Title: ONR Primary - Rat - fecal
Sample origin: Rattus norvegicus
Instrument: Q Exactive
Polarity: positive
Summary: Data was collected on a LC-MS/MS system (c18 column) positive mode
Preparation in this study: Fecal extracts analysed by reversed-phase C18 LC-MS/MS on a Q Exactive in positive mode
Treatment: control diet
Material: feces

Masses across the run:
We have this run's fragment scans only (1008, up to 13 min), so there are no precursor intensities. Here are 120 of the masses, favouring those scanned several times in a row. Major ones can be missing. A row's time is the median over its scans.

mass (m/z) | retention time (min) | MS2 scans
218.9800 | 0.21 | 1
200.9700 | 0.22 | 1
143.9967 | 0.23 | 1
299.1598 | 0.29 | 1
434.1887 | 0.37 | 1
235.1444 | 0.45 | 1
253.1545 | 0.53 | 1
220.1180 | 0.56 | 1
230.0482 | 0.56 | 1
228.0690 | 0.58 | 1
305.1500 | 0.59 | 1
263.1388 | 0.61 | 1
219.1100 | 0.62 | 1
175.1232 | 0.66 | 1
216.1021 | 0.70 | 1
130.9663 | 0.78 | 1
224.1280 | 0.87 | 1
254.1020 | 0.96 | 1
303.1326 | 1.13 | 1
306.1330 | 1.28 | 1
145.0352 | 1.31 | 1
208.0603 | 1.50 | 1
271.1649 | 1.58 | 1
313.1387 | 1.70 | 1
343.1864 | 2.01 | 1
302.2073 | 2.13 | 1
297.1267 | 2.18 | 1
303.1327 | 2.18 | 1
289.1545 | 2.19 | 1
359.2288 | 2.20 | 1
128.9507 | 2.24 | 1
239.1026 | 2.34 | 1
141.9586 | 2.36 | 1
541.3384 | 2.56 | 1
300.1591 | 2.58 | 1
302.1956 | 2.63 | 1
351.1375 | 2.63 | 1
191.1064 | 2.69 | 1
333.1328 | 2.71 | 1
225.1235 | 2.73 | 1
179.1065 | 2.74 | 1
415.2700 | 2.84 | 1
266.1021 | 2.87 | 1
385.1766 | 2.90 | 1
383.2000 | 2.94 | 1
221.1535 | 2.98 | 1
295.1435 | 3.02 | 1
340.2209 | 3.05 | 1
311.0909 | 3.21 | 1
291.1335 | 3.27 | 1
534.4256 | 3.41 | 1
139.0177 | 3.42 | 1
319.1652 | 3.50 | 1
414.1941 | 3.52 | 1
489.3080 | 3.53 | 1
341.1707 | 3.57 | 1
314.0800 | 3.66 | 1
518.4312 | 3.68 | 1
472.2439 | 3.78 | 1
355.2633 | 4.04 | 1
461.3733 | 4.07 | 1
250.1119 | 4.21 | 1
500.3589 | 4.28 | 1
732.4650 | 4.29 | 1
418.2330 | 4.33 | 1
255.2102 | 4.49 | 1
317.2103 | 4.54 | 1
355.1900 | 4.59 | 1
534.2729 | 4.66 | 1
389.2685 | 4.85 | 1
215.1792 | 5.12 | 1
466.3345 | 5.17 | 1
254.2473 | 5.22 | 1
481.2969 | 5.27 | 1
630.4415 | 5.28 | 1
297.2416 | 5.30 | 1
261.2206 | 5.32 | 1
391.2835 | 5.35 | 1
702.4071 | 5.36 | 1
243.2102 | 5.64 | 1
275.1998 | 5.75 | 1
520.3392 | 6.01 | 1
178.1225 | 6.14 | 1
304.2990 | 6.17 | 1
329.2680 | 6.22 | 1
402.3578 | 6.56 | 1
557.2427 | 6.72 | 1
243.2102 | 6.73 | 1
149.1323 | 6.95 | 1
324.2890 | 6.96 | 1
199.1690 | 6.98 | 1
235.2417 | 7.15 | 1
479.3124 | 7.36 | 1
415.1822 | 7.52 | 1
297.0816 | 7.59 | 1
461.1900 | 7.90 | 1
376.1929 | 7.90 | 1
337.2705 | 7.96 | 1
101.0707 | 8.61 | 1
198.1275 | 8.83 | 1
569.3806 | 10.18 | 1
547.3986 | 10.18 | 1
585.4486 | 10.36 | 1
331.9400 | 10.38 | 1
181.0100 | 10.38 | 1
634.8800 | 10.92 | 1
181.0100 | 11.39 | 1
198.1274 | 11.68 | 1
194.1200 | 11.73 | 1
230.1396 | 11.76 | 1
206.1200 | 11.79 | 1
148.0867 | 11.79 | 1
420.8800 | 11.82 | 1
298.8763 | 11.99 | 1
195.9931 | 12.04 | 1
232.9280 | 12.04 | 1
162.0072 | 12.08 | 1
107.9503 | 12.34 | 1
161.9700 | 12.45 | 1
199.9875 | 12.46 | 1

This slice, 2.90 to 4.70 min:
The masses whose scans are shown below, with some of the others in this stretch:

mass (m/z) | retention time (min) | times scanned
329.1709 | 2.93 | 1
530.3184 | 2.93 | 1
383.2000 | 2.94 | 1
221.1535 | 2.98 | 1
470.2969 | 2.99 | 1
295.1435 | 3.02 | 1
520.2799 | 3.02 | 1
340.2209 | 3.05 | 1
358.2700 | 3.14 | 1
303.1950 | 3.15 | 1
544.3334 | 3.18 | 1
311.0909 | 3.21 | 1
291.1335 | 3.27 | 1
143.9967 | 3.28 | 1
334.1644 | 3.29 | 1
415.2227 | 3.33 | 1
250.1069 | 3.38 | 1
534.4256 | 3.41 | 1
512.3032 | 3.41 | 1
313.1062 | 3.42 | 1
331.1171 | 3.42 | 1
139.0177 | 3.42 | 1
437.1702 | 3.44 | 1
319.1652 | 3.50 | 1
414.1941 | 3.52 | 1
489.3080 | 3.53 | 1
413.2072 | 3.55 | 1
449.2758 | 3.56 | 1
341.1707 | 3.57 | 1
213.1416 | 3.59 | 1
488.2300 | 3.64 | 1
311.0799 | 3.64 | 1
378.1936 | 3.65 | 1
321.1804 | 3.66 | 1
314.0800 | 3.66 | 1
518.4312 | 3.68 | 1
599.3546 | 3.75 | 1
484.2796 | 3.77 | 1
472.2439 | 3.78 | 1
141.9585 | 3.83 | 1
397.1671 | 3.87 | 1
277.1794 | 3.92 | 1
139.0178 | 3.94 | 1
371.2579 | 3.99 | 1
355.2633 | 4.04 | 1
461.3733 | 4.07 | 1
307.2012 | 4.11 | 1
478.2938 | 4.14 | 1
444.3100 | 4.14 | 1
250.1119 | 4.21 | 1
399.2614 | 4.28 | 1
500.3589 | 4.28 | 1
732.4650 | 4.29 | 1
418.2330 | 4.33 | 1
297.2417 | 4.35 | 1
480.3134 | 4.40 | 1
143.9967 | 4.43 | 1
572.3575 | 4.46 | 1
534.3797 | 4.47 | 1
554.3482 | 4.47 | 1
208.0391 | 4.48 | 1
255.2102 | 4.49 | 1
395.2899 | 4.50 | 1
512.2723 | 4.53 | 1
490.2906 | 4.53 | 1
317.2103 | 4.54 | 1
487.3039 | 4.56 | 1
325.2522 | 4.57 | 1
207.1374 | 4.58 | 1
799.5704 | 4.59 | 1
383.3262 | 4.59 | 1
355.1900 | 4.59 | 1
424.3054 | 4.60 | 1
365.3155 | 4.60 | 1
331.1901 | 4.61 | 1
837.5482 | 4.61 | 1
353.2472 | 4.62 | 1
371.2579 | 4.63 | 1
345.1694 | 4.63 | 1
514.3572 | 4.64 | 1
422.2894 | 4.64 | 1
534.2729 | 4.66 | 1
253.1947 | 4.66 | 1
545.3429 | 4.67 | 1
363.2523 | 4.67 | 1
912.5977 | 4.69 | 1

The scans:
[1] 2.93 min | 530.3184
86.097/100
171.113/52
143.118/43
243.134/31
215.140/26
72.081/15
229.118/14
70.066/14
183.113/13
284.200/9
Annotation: Fragments with one fitting formula: 143.118 C7H15N2O+, 86.097 C5H12N+, 72.081 C4H10N+, 70.066 C4H8N+. Formula: undetermined. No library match.

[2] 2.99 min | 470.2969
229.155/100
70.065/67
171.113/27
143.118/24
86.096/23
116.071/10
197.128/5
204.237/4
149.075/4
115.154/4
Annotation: Ion formula C22H40N5O6+; adduct and structure open. Likely class: Polypeptides.
Peak formulas, by exact mass:
  70.065: C4H8N+
  86.096: C5H12N+
  116.071: C5H10NO2+
  143.118: C7H15N2O+
  171.113: C8H15N2O2+
  197.128: C10H17N2O2+
  229.155: C11H21N2O3+

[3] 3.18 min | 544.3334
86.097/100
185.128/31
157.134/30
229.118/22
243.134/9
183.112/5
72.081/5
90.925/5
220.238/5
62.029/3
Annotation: Tentative composition C25H46N5O8+.
Peak formulas, by exact mass:
  72.081: C4H10N+
  86.097: C5H12N+
  157.134: C8H17N2O+
  183.112: C9H15N2O2+
  185.128: C9H17N2O2+
  229.118: C10H17N2O4+
  243.134: C11H19N2O4+

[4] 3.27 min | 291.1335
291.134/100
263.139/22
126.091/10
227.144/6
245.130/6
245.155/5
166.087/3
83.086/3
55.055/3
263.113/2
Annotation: Ion formula C15H19N2O4+; adduct and structure open.
Peak formulas, by exact mass:
  55.055: C4H7+
  83.086: C6H11+
  126.091: C7H12NO+ loss of C8H7NO3
  166.087: C9H12NO2+ loss of C6H7NO2
  245.130: C14H17N2O2+ loss of CH2O2
  263.139: C14H19N2O3+ loss of CO
  291.134: precursor

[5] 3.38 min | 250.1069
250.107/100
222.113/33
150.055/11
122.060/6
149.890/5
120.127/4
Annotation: Tentative composition C13H16NO4+.
Possible structures for C13H15NO4 [M+H]+ (probability):
  1-(3,4-dimethoxyphenyl)-3-methylpyrrolidine-2,5-dione, COc1ccc(N2C(=O)CC(C)C2=O)cc1OC (12%)
  COc1cc(C=O)cc2c1OC(C)(C)C(=O)N2C (6%)
  Erinacerin M, CC(=O)c1cn2c(cc1=O)COC(=O)C2C(C)C (4%)
  other (78%)
Peak formulas, by exact mass:
  122.060: C7H8NO+ loss of C6H8O3
  150.055: C8H8NO2+ loss of C5H8O2
  222.113: C12H16NO3+ loss of CO
  250.107: precursor

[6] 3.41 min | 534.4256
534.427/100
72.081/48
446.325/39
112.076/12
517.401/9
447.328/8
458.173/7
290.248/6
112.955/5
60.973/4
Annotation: Ion formula C31H56N3O4+; adduct and structure open. Likely class: Steroids and steroid derivatives.
Peak formulas, by exact mass:
  72.081: C4H10N+
  112.076: C6H10NO+
  290.248: C19H32NO+
  446.325: C27H44NO4+ loss of C4H12N2
  517.401: C31H53N2O4+ loss of NH3
  534.427: precursor

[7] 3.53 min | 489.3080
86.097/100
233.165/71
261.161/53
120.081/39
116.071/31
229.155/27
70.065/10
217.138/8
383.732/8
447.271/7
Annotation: C26H41N4O5+; most likely C26H40N4O5 as [M+H]+. No structure assigned. Likely class: Polypeptides.
Possible structures for C26H40N4O5 [M+H]+ (probability):
  CCC(C)C(N)C(=O)NC(Cc1ccccc1)C(=O)NC(C(=O)N1CCCC1C(=O)O)C(C)CC (in silico) (9%)
  CCC(C)C(N)C(=O)NC(Cc1ccccc1)C(=O)NC(CC(C)C)C(=O)N1CCCC1C(=O)O (in silico) (3%)
  CCC(C)C(NC(=O)C(Cc1ccccc1)NC(=O)C(N)CC(C)C)C(=O)N1CCCC1C(=O)O (in silico) (3%)
  other (85%)
Peak formulas, by exact mass:
  70.065: C4H8N+
  86.097: C5H12N+
  116.071: C5H10NO2+
  120.081: C8H10N+
  229.155: C11H21N2O3+
  233.165: C14H21N2O+
  261.161: C15H21N2O2+

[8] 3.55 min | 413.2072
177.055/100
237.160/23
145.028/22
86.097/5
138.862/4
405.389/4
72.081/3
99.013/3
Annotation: C23H29N2O5+; most likely C23H28N2O5 as [M+H]+. No structure assigned. Likely class: Cinnamic acids and derivatives.
Possible structures for C23H28N2O5 [M+H]+ (probability):
  COc1cc(C=CC(=O)NCCCCNC(=O)CCc2ccc(O)cc2)ccc1O (in silico) (16%)
  COc1cc(C=CC(=O)N(CCCCN)C(=O)CCc2ccc(O)cc2)ccc1O (in silico) (4%)
  other (80%)
Peak formulas, by exact mass:
  86.097: C5H12N+
  145.028: C9H5O2+
  177.055: C10H9O3+
  237.160: C13H21N2O2+ loss of C10H8O3

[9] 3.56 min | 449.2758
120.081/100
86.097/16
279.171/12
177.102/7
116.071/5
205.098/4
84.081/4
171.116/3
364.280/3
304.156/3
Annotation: Tentative composition C23H37N4O5+. This spectrum alone may not be enough to confirm it.
Peak formulas, by exact mass:
  86.097: C5H12N+
  116.071: C5H10NO2+
  120.081: C8H10N+
  177.102: C10H13N2O+
  279.171: C15H23N2O3+ loss of C8H14N2O2

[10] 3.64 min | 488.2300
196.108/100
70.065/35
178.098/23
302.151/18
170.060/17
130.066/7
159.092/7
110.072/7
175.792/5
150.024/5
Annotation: Fragments with one fitting formula: 159.092 C10H11N2+, 130.066 C9H8N+, 70.065 C4H8N+. Formula: undetermined. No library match.

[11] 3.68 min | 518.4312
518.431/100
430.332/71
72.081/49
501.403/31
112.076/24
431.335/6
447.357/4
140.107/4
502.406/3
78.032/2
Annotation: Ion formula C31H56N3O3+; adduct and structure open. Likely class: Steroids and steroid derivatives.
Peak formulas, by exact mass:
  72.081: C4H10N+
  112.076: C6H10NO+
  140.107: C8H14NO+
  430.332: C27H44NO3+ loss of C4H12N2
  447.357: C27H47N2O3+ loss of C4H9N
  501.403: C31H53N2O3+ loss of NH3
  518.431: precursor

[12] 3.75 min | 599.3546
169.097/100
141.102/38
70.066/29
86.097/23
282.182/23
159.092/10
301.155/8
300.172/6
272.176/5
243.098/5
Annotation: Tentatively CCC(C)C(NC(=O)C(C)NC(=O)C1CCCN1C(=O)C(N)Cc1c[nH]c2ccccc12)C(=O)NC(CC(C)C)C(=O)O or a related isomer (C31H46N6O6, [M+H]+). Likely class: Polypeptides.
Peak formulas, by exact mass:
  70.066: C4H8N+
  86.097: C5H12N+
  141.102: C7H13N2O+
  159.092: C10H11N2+
  169.097: C8H13N2O2+
  272.176: C16H22N3O+
  282.182: C14H24N3O3+
  300.172: C17H22N3O2+
  301.155: C17H21N2O3+

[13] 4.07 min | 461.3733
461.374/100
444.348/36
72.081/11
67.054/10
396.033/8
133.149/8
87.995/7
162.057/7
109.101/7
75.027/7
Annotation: Ion formula C28H49N2O3+; adduct and structure open.
Possible structures (probability):
  COC(=O)CCC(C)C1CCC2C3CCC4CC(=O)C(=CN(C)C)CC4(C)C3CCC12C as [M+NH4]+ (9%)
  CC12CCC3C4(C)CCC(O)CC4CCC3(N)C1CCC2CCCC(N=O)C1CCOCC1 as [M+H]+ (4%)
  other (87%)
Peak formulas, by exact mass:
  67.054: C5H7+
  72.081: C4H10N+
  109.101: C8H13+
  444.348: C28H46NO3+ loss of NH3
  461.374: precursor

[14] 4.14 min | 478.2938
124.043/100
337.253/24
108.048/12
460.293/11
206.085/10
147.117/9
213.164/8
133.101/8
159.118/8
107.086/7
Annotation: Fragments with one fitting formula: 147.117 C11H15+, 133.101 C10H13+, 107.086 C8H11+. Formula: undetermined. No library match.

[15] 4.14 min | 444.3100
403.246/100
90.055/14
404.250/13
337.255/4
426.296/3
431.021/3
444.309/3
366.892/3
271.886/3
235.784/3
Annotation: Ion formula C27H42NO4+; adduct and structure open. This scan alone may not settle the call. Much of the strong signal is not assigned to this ion.

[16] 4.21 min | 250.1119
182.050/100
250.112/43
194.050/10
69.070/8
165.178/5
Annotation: C11H16N5S+; most likely C11H15N5S as [M+H]+. No structure assigned.
Possible structures for C11H15N5S [M+H]+ (probability):
  N-(3-methylbut-2-enyl)-2-methylsulfanyl-7H-purin-6-amine, CSc1nc(NCC=C(C)C)c2[nH]cnc2n1 (22%)
  other (78%)
Peak formulas, by exact mass:
  69.070: C5H9+ loss of C6H7N5S
  182.050: C6H8N5S+ loss of C5H8
  194.050: C7H8N5S+ loss of C4H8
  250.112: precursor

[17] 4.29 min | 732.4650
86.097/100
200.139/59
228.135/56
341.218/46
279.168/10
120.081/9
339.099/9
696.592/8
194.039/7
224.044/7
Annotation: C37H62N7O8+; most likely C37H61N7O8 as [M+H]+. No structure assigned.
Peak formulas, by exact mass:
  86.097: C5H12N+
  120.081: C8H10N+
  200.139: C9H18N3O2+
  228.135: C10H18N3O3+

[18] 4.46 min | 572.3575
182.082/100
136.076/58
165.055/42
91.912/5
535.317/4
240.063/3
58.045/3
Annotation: C33H50NO7+; most likely C33H49NO7 as [M+H]+. No structure assigned. Likely class: Steroids and steroid derivatives.
Peak formulas, by exact mass:
  136.076: C8H10NO+
  165.055: C9H9O3+
  182.082: C9H12NO3+

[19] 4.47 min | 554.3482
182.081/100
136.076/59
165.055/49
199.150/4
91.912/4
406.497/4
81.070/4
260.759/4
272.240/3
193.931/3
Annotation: Elutes with scan 18, and together they fit one molecule, C33H49NO7, as [M+H]+ there and [M+H-H2O]+ here. That would make the ion C33H48NO6+.
Possible structures for C33H47NO6 [M+H]+ (probability):
  7-oxotyrosinolithocholic acid, CC(CCC(=O)NC(Cc1ccc(O)cc1)C(=O)O)C1CCC2C3C(=O)CC4CC(O)CCC4(C)C3CCC12C (45%)
  CC(CCC(=O)NC(Cc1ccc(O)cc1)C(=O)O)C1CCC2C3CC(=O)C4CC(O)CCC4(C)C3CCC12C (in silico) (6%)
  other (49%)
Peak formulas, by exact mass:
  136.076: C8H10NO+
  165.055: C9H9O3+
  182.081: C9H12NO3+

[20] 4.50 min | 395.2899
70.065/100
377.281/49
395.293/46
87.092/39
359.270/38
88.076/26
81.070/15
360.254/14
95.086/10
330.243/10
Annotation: C22H39N2O4+; most likely C22H38N2O4 as [M+H]+. No structure assigned.
Peak formulas, by exact mass:
  70.065: C4H8N+
  81.070: C6H9+
  87.092: C4H11N2+
  88.076: C4H10NO+
  95.086: C7H11+
  330.243: C21H32NO2+
  359.270: C22H35N2O2+ loss of 2 H2O
  360.254: C22H34NO3+ loss of H2O + NH3
  377.281: C22H37N2O3+ loss of H2O
  395.293: precursor

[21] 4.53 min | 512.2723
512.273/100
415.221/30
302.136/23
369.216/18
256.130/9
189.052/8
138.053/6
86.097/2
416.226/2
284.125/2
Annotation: C26H39N3NaO6+; most likely C26H39N3O6 as [M+Na]+. No structure assigned. Likely class: Carboxylic acids and derivatives.
Peak formulas, by exact mass:
  86.097: C5H12N+
  138.053: C5H9NNaO2+
  189.052: C9H10NaO3+
  415.221: C21H32N2NaO5+ loss of C5H7NO
  512.273: precursor

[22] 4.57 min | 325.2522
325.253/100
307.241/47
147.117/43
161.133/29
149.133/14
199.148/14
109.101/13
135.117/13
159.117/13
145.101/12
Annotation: Ion formula C23H33O+; adduct and structure open.
Possible structures (probability):
  CC12CCC(O)CC1=CCC1C2CCC2(C)C1CC1CCCC(=O)C12 as [M+H-H2O]+ (6%)
  CC12CCC(O)CC1CCC1C2CCC23CC4CC4C(=O)C2CCC13 as [M+H-H2O]+ (5%)
  CC12CCC3C(C(=O)CC4CC(O)CCC43C)C1CCC2CCCC=O as [M+H-2H2O]+ (3%)
  other (86%)
Peak formulas, by exact mass:
  109.101: C8H13+
  135.117: C10H15+ loss of C13H18O
  145.101: C11H13+ loss of C12H20O
  147.117: C11H15+ loss of C12H18O
  149.133: C11H17+ loss of C12H16O
  159.117: C12H15+ loss of C11H18O
  161.133: C12H17+ loss of C11H16O
  199.148: C15H19+ loss of C8H14O
  307.241: C23H31+ loss of H2O
  325.253: precursor

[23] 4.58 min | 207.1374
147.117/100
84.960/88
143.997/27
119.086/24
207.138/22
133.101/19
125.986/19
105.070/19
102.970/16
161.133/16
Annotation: Ion formula C13H19O2+; adduct and structure open.
Peak formulas, by exact mass:
  105.070: C8H9+ loss of C5H10O2
  119.086: C9H11+ loss of C4H8O2
  133.101: C10H13+ loss of C3H6O2
  147.117: C11H15+ loss of C2H4O2
  161.133: C12H17+ loss of CH2O2
  207.138: precursor

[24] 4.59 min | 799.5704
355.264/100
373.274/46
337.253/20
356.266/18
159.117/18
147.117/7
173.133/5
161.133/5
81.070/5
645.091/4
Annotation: Ion formula C48H79O9+; adduct and structure open. This ion alone may not settle the call.
Peak formulas, by exact mass:
  81.070: C6H9+
  147.117: C11H15+
  159.117: C12H15+
  161.133: C12H17+
  173.133: C13H17+
  337.253: C24H33O+
  355.264: C24H35O2+
  373.274: C24H37O3+

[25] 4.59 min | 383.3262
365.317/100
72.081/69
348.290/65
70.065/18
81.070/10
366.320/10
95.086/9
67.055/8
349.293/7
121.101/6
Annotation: C22H43N2O3+; most likely C22H42N2O3 as [M+H]+. No structure assigned.
Peak formulas, by exact mass:
  67.055: C5H7+
  70.065: C4H8N+
  72.081: C4H10N+
  81.070: C6H9+
  95.086: C7H11+
  121.101: C9H13+
  348.290: C22H38NO2+ loss of H2O + NH3
  365.317: C22H41N2O2+ loss of H2O

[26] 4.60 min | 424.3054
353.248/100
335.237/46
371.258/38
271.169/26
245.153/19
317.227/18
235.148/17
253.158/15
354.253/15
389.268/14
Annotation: Tentatively 7-Ketodeoxycholic acid, CC(CCC(=O)O)C1CCC2C3C(=O)CC4CC(O)CCC4(C)C3CC(O)C12C (C24H38O5, [M+NH4]+).
Possible structures for C24H38O5 [M+NH4]+ (probability):
  7-Ketodeoxycholic acid, CC(CCC(=O)O)C1CCC2C3C(=O)CC4CC(O)CCC4(C)C3CC(O)C12C (66%)
  other (34%)
Peak formulas, by exact mass:
  335.237: C24H31O+
  353.248: C24H33O2+
  371.258: C24H35O3+ loss of 2 H2O + NH3
  389.268: C24H37O4+ loss of H2O + NH3

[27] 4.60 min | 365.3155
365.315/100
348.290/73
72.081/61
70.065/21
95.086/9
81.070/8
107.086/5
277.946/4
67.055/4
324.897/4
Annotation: Appears at about the same time as scan 25, and together they fit one molecule, C22H42N2O3, as [M+H]+ there and [M+H-H2O]+ here. The ion is then C22H41N2O2+.
Peak formulas, by exact mass:
  67.055: C5H7+
  70.065: C4H8N+
  72.081: C4H10N+
  81.070: C6H9+
  95.086: C7H11+
  107.086: C8H11+
  348.290: C22H38NO2+ loss of NH3
  365.315: precursor

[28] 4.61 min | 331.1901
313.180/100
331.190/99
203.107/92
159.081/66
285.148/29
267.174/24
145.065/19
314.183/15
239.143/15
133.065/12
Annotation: Ion formula C20H27O4+; adduct and structure open.
Peak formulas, by exact mass:
  133.065: C9H9O+ loss of C11H18O3
  145.065: C10H9O+ loss of C10H18O3
  159.081: C11H11O+ loss of C9H16O3
  203.107: C13H15O2+ loss of C7H12O2
  239.143: C17H19O+ loss of C3H8O3
  267.174: C19H23O+ loss of CH2O2 + H2O
  285.148: C18H21O3+ loss of C2H6O
  313.180: C20H25O3+ loss of H2O
  331.190: precursor

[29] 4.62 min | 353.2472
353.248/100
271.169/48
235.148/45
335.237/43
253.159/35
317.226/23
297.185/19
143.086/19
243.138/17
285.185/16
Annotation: Ion formula C24H33O2+; adduct and structure open.
Peak formulas, by exact mass:
  143.086: C11H11+
  235.148: C18H19+ loss of C6H14O2
  243.138: C16H19O2+ loss of C8H14
  253.159: C18H21O+ loss of C6H12O
  271.169: C18H23O2+ loss of C6H10
  285.185: C19H25O2+ loss of C5H8
  297.185: C20H25O2+ loss of C4H8
  317.226: C24H29+ loss of 2 H2O
  335.237: C24H31O+ loss of H2O
  353.248: precursor

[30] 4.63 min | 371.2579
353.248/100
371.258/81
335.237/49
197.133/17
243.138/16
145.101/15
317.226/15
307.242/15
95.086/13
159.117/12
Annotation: Appears at about the same time as scan 26, and together they fit one molecule, C24H38O5, as [M+NH4]+ there and [M+H-2H2O]+ here. So this ion is probably C24H35O3+.
Peak formulas, by exact mass:
  95.086: C7H11+
  145.101: C11H13+
  159.117: C12H15+
  197.133: C15H17+ loss of C9H18O3
  243.138: C16H19O2+ loss of C8H16O
  307.242: C23H31+ loss of CH2O2 + H2O
  317.226: C24H29+ loss of 3 H2O
  335.237: C24H31O+ loss of 2 H2O
  353.248: C24H33O2+ loss of H2O
  371.258: precursor

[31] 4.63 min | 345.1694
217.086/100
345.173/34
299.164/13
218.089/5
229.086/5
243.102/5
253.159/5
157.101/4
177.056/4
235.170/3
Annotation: Ion formula C20H25O5+; adduct and structure open. Likely class: Prenol lipids.
Peak formulas, by exact mass:
  157.101: C12H13+ loss of C8H12O5
  217.086: C13H13O3+ loss of C7H12O2
  229.086: C14H13O3+ loss of C6H12O2
  243.102: C15H15O3+ loss of C5H10O2
  253.159: C18H21O+ loss of C2H4O4
  299.164: C19H23O3+ loss of CH2O2
  345.173: precursor

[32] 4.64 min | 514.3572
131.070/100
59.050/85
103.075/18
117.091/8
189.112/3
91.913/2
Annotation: C24H52NO10+; most likely C24H48O10 as [M+NH4]+. No structure assigned.
Possible structures for C24H48O10 [M+NH4]+ (probability):
  CC(O)COC(C)COC(C)COC(C)COC(C)COC(C)COC(C)COC(C)C(=O)O (in silico) (16%)
  CC(O)COC(C)COC(C)COC(C)C(=O)OC(C)COC(C)COC(C)COC(C)CO (8%)
  CC(O)COC(C)COC(C)COC(C)COC(C)COC(C)COC(C)COCCC(=O)O (4%)
  other (72%)
Peak formulas, by exact mass:
  59.050: C3H7O+
  103.075: C5H11O2+
  117.091: C6H13O2+
  131.070: C6H11O3+

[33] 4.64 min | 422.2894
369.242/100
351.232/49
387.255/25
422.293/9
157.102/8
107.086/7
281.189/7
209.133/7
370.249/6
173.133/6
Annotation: Ion formula C24H40NO5+; adduct and structure open. Likely class: Steroids and steroid derivatives.
Possible structures for C24H36O5 [M+NH4]+ (probability):
  6,7-diketolithocholic acid, CC(CCC(=O)O)C1CCC2C3C(=O)C(=O)C4CC(O)CCC4(C)C3CCC12C (13%)
  3a-7,12-diketo-cholanic-acid, CC(CCC(=O)O)C1CCC2C3C(=O)CC4CC(O)CCC4(C)C3CC(=O)C12C (11%)
  other (76%)
Peak formulas, by exact mass:
  107.086: C8H11+
  157.102: C12H13+
  173.133: C13H17+
  209.133: C16H17+
  351.232: C24H31O2+
  369.242: C24H33O3+ loss of 2 H2O + NH3
  422.293: precursor

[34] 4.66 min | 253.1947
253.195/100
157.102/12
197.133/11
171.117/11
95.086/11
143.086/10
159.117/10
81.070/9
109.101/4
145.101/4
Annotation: Ion formula C19H25+; adduct and structure open.
Possible structures (probability):
  Dehydroepiandrosterone, CC12CCC3C(CC=C4CC(O)CCC43C)C1CCC2=O as [M+H-2H2O]+ (22%)
  Cc1ccc2c(c1)C(O)CC1C2CCC2(C)CCCC12 as [M+H-H2O]+ (3%)
  other (75%)
Peak formulas, by exact mass:
  81.070: C6H9+ loss of C13H16
  95.086: C7H11+ loss of C12H14
  109.101: C8H13+ loss of C11H12
  143.086: C11H11+ loss of C8H14
  145.101: C11H13+ loss of C8H12
  157.102: C12H13+ loss of C7H12
  159.117: C12H15+ loss of C7H10
  171.117: C13H15+ loss of C6H10
  197.133: C15H17+ loss of C4H8
  253.195: precursor

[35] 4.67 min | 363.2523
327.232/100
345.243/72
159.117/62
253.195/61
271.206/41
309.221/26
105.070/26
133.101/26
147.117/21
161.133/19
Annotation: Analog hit: aphidicolin | CC1(CO)C(O)CCC2(C)C1CCC1CC3CC12CCC3(O)CO | [M+H-H2O]+ | delta +42.0106 | +C2H2O. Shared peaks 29, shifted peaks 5. Ion formula C22H35O4+. The formula is firmer than the structure.
Peak formulas, by exact mass:
  105.070: C8H9+
  133.101: C10H13+
  147.117: C11H15+
  159.117: C12H15+
  161.133: C12H17+
  309.221: C22H29O+ loss of 3 H2O
  327.232: C22H31O2+ loss of 2 H2O
  345.243: C22H33O3+ loss of H2O

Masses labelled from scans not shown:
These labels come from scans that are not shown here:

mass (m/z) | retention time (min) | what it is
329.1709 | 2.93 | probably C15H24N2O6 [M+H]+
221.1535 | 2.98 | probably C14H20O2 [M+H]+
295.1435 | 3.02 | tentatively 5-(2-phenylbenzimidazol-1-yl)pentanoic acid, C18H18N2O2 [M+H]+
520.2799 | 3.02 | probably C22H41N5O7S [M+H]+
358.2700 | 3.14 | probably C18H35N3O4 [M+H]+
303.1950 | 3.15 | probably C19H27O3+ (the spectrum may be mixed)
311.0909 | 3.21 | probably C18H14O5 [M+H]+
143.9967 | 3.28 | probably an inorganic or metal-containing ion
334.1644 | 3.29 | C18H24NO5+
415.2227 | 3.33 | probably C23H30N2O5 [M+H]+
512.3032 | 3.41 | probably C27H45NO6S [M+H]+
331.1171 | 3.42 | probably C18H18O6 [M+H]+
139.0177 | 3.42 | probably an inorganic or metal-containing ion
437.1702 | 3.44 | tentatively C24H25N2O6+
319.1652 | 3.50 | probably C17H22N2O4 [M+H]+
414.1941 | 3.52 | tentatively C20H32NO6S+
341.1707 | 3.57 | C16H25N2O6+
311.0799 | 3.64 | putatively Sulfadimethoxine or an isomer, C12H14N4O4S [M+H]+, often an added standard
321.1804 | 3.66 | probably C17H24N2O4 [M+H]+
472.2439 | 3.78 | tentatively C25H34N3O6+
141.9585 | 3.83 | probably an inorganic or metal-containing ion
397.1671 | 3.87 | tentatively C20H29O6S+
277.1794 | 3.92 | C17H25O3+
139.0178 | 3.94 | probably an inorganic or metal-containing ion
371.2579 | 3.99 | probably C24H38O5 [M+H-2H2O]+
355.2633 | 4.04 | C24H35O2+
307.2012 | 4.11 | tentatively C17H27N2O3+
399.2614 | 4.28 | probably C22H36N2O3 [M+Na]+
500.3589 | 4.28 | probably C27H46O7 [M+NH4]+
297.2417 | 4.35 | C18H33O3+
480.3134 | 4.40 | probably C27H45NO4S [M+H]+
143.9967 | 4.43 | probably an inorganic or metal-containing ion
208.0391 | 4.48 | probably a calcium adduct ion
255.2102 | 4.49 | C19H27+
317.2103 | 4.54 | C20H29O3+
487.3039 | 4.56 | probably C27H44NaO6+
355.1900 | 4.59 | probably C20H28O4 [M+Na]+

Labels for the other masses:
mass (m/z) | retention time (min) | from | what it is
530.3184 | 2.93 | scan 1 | unknown
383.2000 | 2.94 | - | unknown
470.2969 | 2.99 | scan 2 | C22H40N5O6+
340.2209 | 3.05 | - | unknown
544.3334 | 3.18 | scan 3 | tentatively C25H46N5O8+
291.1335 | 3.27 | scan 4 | C15H19N2O4+
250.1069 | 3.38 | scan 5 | tentatively C13H16NO4+
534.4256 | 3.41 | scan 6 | C31H56N3O4+
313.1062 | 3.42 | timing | probably [M+H-H2O]+ of the molecule that gives 331.1171 (C18H18O6)
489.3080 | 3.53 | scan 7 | probably C26H40N4O5 [M+H]+
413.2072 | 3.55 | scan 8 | probably C23H28N2O5 [M+H]+
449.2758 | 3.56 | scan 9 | tentatively C23H37N4O5+
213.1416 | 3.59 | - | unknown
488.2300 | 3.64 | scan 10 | unknown
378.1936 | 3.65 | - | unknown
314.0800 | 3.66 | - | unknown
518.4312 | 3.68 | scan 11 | C31H56N3O3+
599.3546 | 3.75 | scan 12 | tentatively CCC(C)C(NC(=O)C(C)NC(=O)C1CCCN1C(=O)C(N)Cc1c[nH]c2ccccc12)C(=O)NC(CC(C)C)C(=O)O or an isomer, C31H46N6O6 [M+H]+
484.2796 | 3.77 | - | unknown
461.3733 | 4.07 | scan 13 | C28H49N2O3+
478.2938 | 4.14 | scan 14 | unknown
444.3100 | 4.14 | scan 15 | probably C27H42NO4+ (the spectrum may be mixed)
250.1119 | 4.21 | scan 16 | probably C11H15N5S [M+H]+
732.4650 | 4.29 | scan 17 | probably C37H61N7O8 [M+H]+
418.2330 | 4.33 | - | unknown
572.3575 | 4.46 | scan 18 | probably C33H49NO7 [M+H]+
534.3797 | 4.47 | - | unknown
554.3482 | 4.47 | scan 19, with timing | probably [M+H-H2O]+ of the molecule that gives 572.3575 (C33H49NO7)
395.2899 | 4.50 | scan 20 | probably C22H38N2O4 [M+H]+
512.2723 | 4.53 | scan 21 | probably C26H39N3O6 [M+Na]+
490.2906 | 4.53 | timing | probably [M+H]+ of the molecule that gives 512.2723 (C26H39N3O6)
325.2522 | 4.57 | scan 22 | C23H33O+
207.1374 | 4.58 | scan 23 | C13H19O2+
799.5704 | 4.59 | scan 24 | probably C48H79O9+
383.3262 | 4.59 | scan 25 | probably C22H42N2O3 [M+H]+
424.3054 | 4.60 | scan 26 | tentatively 7-Ketodeoxycholic acid, C24H38O5 [M+NH4]+
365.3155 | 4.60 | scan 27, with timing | probably [M+H-H2O]+ of the molecule that gives 383.3262 (C22H42N2O3)
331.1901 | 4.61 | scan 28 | C20H27O4+
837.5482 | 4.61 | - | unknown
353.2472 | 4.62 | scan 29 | C24H33O2+
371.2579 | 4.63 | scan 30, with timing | probably [M+H-2H2O]+ of the molecule that gives 424.3054 (tentatively 7-Ketodeoxycholic acid)
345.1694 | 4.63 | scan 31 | C20H25O5+
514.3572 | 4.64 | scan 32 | probably C24H48O10 [M+NH4]+
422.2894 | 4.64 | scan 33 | C24H40NO5+
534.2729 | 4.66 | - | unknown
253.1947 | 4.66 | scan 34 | C19H25+
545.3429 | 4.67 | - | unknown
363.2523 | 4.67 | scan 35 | C22H35O4+
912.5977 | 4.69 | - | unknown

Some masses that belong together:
- At 3.42 min, 2 masses probably come from one molecule, C18H18O6: 331.1171 [M+H]+ and 313.1062 [M+H-H2O]+.
- At 4.46 min, 2 masses probably come from one molecule, C33H49NO7: 572.3575 [M+H]+ and 554.3482 [M+H-H2O]+.
- At 4.53 min, 2 masses probably come from one molecule, C26H39N3O6: 512.2723 [M+Na]+ and 490.2906 [M+H]+.
- At 4.59 min, 2 masses probably come from one molecule, C22H42N2O3: 383.3262 [M+H]+ and 365.3155 [M+H-H2O]+.
- At 4.60 min, 2 masses probably come from one molecule, tentatively 7-Ketodeoxycholic acid (C24H38O5): 424.3054 [M+NH4]+ and 371.2579 [M+H-2H2O]+.